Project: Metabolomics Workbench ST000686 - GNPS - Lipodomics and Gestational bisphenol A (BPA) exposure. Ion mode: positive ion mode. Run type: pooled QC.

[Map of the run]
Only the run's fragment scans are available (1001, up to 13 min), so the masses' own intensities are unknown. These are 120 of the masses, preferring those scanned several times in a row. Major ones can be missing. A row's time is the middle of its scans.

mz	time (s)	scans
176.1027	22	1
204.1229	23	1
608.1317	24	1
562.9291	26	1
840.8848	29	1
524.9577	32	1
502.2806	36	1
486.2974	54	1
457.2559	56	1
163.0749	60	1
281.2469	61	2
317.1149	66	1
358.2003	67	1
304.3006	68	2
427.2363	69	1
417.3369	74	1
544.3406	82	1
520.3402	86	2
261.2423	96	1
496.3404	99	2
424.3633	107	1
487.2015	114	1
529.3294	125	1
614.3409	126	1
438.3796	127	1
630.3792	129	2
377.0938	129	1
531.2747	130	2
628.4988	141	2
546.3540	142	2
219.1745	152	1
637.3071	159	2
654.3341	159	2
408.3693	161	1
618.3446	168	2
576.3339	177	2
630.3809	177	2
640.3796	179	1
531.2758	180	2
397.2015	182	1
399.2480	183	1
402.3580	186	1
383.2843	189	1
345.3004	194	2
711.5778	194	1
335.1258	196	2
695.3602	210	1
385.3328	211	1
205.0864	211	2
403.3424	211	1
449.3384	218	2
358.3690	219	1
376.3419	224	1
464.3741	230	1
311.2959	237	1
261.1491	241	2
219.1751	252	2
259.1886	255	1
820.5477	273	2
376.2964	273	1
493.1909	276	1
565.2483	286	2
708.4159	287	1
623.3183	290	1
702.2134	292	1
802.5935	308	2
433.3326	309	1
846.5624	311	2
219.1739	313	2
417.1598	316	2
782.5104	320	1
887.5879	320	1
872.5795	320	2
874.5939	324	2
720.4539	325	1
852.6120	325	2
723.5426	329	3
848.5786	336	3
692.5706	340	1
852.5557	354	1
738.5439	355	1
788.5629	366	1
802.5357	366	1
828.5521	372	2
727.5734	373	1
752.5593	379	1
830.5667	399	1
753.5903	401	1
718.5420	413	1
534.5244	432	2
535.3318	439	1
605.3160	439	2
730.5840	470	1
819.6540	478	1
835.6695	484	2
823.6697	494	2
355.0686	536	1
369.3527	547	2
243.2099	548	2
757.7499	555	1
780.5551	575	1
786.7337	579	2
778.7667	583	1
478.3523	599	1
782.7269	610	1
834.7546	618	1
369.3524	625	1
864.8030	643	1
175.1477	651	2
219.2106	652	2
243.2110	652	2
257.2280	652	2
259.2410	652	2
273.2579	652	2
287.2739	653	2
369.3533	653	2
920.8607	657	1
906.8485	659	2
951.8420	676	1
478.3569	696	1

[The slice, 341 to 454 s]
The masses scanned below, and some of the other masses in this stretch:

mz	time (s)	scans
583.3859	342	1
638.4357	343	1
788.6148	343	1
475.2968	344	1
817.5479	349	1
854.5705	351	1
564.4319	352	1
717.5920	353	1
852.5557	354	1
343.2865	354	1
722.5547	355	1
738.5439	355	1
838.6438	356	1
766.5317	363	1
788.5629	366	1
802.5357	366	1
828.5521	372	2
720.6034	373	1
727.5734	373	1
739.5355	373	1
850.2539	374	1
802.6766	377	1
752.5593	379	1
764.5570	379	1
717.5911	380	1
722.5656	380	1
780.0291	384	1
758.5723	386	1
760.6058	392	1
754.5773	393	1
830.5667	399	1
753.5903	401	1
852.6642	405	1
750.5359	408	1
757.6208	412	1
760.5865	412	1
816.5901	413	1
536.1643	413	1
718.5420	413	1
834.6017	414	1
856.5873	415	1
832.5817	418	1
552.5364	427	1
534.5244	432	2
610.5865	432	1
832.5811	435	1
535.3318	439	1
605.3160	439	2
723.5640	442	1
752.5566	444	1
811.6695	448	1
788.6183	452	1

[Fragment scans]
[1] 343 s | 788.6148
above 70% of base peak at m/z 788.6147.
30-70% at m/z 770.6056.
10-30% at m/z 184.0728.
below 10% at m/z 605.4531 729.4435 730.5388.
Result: PC 36:1, C44H86NO8P, [M+H]+; phosphatidylcholine by its class-specific fragments. Sum composition; the individual chains are not resolved.
Peaks: 788.6147 C44H87NO8P+ (precursor); 770.6056 C44H85NO7P+ (loss of H2O); 730.5388 C40H77NO8P+ (loss of C4H10); 605.4531 C33H66O7P+; 184.0728 C5H15NO4P+

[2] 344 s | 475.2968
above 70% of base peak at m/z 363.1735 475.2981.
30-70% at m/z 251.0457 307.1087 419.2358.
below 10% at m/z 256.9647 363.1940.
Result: Likely formula C28H43O4P ([M+H]+, ion C28H44O4P+). (p = 0.99). Likely class: Organic phosphoric acids and derivatives.
Peaks: 475.2981 C28H44O4P+ (precursor); 419.2358 C24H36O4P+ (loss of C4H8); 363.1735 C20H28O4P+; 307.1087 C16H20O4P+; 251.0457 C12H12O4P+
Chance of each structure for C28H43O4P [M+H]+: bis(2,4-ditert-butylphenyl) hydrogen phosphate, CC(C)(C)c1ccc(OP(=O)(O)Oc2ccc(C(C)(C)C)cc2C(C)(C)C)c(C(C)(C)C)c1 0.41; not listed 0.59

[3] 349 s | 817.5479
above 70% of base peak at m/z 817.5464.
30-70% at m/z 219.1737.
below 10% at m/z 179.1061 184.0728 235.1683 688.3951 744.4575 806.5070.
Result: Composition C48H73N4O7+; not identified further. (p = 0.94).
Peaks: 817.5464 C48H73N4O7+ (precursor); 744.4575 C44H62N3O7+ (loss of C4H11N); 688.3951 C40H54N3O7+; 235.1683 C15H23O2+; 219.1737 C15H23O+; 179.1061 C11H15O2+
Chance of each structure for C48H69N3O7 [M+NH4]+: CC(C)(C)c1cc(Cn2c(=O)n(Cc3cc(C(C)(C)C)c(O)c(C(C)(C)C)c3)c(=O)n(Cc3cc(C(C)(C)C)c(O)c(C(C)(C)CO)c3)c2=O)cc(C(C)(C)C)c1O (in silico) 0.08; CC(C)(C)c1cc(Cn2c(=O)n(Cc3cc(C(C)(C)C)c(O)c(C(C)(C)C)c3)c(=O)n(Cc3cc(C(C)(C)C)c(O)c(C(C)(C)C)c3O)c2=O)cc(C(C)(C)C)c1O (in silico) 0.06; not listed 0.86

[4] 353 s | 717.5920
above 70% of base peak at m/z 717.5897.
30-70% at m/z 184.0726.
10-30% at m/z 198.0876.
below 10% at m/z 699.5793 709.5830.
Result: [M+H]+ of SM 35:1;O2, C40H81N2O6P (rule-based lipid annotation). Sum composition; the individual chains are not resolved.
Peaks: 717.5897 C40H82N2O6P+ (precursor); 699.5793 C40H80N2O5P+ (loss of H2O); 198.0876 C6H17NO4P+; 184.0726 C5H15NO4P+

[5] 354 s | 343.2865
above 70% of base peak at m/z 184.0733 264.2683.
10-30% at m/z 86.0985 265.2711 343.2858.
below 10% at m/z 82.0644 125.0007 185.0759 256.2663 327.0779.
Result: Candidate ion formulas, none certain: C21H35N4+, score 0.09.

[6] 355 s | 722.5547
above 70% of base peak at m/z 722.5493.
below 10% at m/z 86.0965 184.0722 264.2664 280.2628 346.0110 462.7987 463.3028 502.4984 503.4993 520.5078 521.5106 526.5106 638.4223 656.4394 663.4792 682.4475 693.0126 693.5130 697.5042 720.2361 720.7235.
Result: Tentatively the lipid PC O-34:4 (C42H78NO7P, [M+H-H2O]+). A better scan would help confirm this. (p = 0.69).
Peaks: 722.5493 C42H77NO6P+ (precursor); 693.5130 C40H72NO6P+•; 663.4792 C39H68O6P+ (loss of C3H9N); 520.5078 C34H66NO2+; 502.4984 C34H64NO+; 280.2628 C18H34NO+; 264.2664 C18H34N+; 184.0722 C5H15NO4P+; 86.0965 C5H12N+

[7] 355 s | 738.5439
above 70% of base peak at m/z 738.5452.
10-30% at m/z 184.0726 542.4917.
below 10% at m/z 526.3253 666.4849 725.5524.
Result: Lipid: PC O-34:5 (C42H76NO7P, [M+H]+). Sum composition; the individual chains are not resolved.
Peaks: 738.5452 C42H77NO7P+ (precursor); 666.4849 C38H69NO6P+ (loss of C4H8O); 542.4917 C36H64NO2+; 526.3253 C28H49NO6P+; 184.0726 C5H15NO4P+

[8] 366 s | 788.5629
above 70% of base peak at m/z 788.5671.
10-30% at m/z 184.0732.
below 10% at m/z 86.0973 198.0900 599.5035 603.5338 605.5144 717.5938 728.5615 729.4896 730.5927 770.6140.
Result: Losses from the precursor: C3H9N to 729.4896. Low-mass fragments fit 86.0973 C5H12N+.

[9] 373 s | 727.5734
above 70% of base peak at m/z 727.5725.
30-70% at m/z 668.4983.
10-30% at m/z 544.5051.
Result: Likely formula C39H81N2O6P ([M+Na]+, ion C39H81N2NaO6P+). (p = 0.93). Likely class: Sphingolipids.
Peaks: 727.5725 C39H81N2NaO6P+ (precursor); 668.4983 C36H72NNaO6P+ (loss of C3H9N)

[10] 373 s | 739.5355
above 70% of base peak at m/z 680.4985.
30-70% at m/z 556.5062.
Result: Candidate ion formulas, none certain: C39H77N2NaO7P+, score 0.23.

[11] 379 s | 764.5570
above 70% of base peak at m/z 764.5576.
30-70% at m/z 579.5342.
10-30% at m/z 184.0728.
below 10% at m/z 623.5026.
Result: ether phosphatidylcholine; PC O-36:6; C44H78NO7P; [M+H]+. Only the total of carbons and double bonds is known.
Peaks: 764.5576 C44H79NO7P+ (precursor); 579.5342 C37H71O4+; 184.0728 C5H15NO4P+

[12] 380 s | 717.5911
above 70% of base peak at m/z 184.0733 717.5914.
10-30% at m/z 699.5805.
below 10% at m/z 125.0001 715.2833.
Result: sphingomyelin; SM 35:1;O2; C40H81N2O6P; [M+H]+.
Peaks: 717.5914 C40H82N2O6P+ (precursor); 699.5805 C40H80N2O5P+ (loss of H2O); 184.0733 C5H15NO4P+; 125.0001 C2H6O4P+

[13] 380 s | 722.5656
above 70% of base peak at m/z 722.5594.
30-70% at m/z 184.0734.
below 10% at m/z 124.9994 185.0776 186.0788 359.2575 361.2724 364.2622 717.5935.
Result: Tentatively the lipid PC 31:0 (C39H78NO8P, [M+H]+). What was isolated is the M+2 isotope of that ion. (p = 0.66)

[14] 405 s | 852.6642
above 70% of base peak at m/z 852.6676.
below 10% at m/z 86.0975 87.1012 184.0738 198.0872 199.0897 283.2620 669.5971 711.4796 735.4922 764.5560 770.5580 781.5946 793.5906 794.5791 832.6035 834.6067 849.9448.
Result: Losses from the precursor: C3H9N to 793.5906. Low-mass fragments fit 86.0975 C5H12N+.

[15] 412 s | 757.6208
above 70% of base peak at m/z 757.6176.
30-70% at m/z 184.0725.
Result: SM 38:2;O2, C43H85N2O6P, [M+H]+; sphingomyelin by its class-specific fragments. Only the total of carbons and double bonds is known.
Peaks: 757.6176 C43H86N2O6P+ (precursor); 184.0725 C5H15NO4P+

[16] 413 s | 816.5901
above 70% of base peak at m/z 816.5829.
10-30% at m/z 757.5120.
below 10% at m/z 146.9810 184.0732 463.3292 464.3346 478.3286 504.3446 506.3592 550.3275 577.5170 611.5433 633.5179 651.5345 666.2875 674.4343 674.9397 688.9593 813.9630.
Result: Ion formula probably C48H83NO7P+. This ion alone may not settle the call. (p = 0.81).
Peaks: 816.5829 C48H83NO7P+ (precursor); 757.5120 C45H74O7P+ (loss of C3H9N); 577.5170 C37H69O4+; 550.3275 C30H49NO6P+; 504.3446 C26H51NO6P+; 184.0732 C5H15NO4P+

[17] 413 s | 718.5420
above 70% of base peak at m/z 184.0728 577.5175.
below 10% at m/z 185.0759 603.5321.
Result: Composition C39H77NO8P+; not identified further. (p = 1.00). Likely class: Glycerophospholipids.
Peaks: 577.5175 C37H69O4+; 184.0728 C5H15NO4P+

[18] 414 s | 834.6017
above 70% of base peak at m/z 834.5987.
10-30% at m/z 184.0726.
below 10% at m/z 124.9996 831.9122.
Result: phosphatidylcholine; PC 40:6; C48H84NO8P; [M+H]+.
Peaks: 834.5987 C48H85NO8P+ (precursor); 184.0726 C5H15NO4P+; 124.9996 C2H6O4P+

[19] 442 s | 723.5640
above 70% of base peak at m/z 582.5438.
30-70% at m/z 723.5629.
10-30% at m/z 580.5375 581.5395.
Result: Losses from the precursor: C2H8NO4P to 582.5438. Candidate ion formulas, none certain: C38H80N2O8P+, score 0.12.

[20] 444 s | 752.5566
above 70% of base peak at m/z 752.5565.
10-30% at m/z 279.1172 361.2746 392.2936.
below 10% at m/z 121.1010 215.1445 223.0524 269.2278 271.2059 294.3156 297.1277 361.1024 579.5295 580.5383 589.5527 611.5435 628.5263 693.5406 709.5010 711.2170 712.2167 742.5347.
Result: Ion formula probably C43H79NO7P+. (p = 0.84). Likely class: Glycerophospholipids.
Peaks: 752.5565 C43H79NO7P+ (precursor); 709.5010 C40H72NO7P+•; 693.5406 C41H76NO5P+•; 611.5435 C41H71O3+; 589.5527 C39H73O3+; 361.2746 C23H37O3+; 297.1277 C22H17O+; 294.3156 C20H40N+; 279.1172 C22H15+; 271.2059 C19H27O+; 269.2278 C20H29+; 121.1010 C9H13+

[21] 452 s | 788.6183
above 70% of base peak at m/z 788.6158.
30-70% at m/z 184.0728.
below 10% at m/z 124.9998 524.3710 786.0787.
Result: Level 3: PC 36:1 | C44H86NO8P | [M+H]+.
Peaks: 788.6158 C44H87NO8P+ (precursor); 524.3710 C26H55NO7P+; 184.0728 C5H15NO4P+; 124.9998 C2H6O4P+

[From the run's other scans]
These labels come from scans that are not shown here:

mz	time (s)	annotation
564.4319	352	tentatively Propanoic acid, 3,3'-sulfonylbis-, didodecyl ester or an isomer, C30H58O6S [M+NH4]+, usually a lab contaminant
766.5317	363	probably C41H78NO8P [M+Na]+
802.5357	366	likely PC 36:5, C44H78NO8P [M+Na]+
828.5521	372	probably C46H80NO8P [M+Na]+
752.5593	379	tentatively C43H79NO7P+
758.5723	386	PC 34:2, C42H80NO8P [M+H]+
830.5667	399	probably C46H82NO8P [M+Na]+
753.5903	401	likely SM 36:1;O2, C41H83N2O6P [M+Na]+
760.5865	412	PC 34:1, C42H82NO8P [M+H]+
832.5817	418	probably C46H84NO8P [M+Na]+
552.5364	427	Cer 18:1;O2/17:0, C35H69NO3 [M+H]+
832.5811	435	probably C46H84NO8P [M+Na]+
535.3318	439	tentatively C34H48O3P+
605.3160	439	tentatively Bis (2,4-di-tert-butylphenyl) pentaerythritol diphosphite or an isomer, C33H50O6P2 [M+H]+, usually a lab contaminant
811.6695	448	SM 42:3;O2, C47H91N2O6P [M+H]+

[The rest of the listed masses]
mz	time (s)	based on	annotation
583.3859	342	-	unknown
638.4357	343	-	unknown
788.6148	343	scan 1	PC 36:1, C44H86NO8P [M+H]+
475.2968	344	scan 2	probably C28H43O4P [M+H]+
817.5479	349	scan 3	C48H73N4O7+
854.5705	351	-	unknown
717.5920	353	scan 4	SM 35:1;O2, C40H81N2O6P [M+H]+
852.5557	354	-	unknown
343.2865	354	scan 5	unknown
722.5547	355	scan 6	tentatively PC O-34:4, C42H78NO7P [M+H-H2O]+
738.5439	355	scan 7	PC O-34:5, C42H76NO7P [M+H]+
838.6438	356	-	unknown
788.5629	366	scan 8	unknown
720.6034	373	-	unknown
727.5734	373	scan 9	probably C39H81N2O6P [M+Na]+
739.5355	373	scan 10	unknown
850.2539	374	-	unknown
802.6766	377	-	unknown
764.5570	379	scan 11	PC O-36:6, C44H78NO7P [M+H]+
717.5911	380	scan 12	SM 35:1;O2, C40H81N2O6P [M+H]+
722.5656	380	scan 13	perhaps an isotope peak of C39H79NO8P+
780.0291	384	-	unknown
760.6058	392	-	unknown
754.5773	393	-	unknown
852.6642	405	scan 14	unknown
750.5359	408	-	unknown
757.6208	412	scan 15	SM 38:2;O2, C43H85N2O6P [M+H]+
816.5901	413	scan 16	tentatively C48H83NO7P+
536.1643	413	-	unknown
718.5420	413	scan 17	C39H77NO8P+
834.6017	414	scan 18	PC 40:6, C48H84NO8P [M+H]+
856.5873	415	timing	probably [M+Na]+ of the molecule that gives 834.6017 (PC 40:6)
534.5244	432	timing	probably [M+H-H2O]+ of the molecule that gives 552.5364 (Cer 18:1;O2/17:0)
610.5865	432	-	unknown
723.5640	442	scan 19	unknown
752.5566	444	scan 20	tentatively C43H79NO7P+
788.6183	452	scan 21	PC 36:1, C44H86NO8P [M+H]+

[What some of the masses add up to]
- At 414 s, 2 masses probably come from one molecule, PC 40:6 (C48H84NO8P): 834.6017 [M+H]+ and 856.5873 [M+Na]+.
- At 427 s, 2 masses probably come from one molecule, Cer 18:1;O2/17:0 (C35H69NO3): 552.5364 [M+H]+ and 534.5244 [M+H-H2O]+.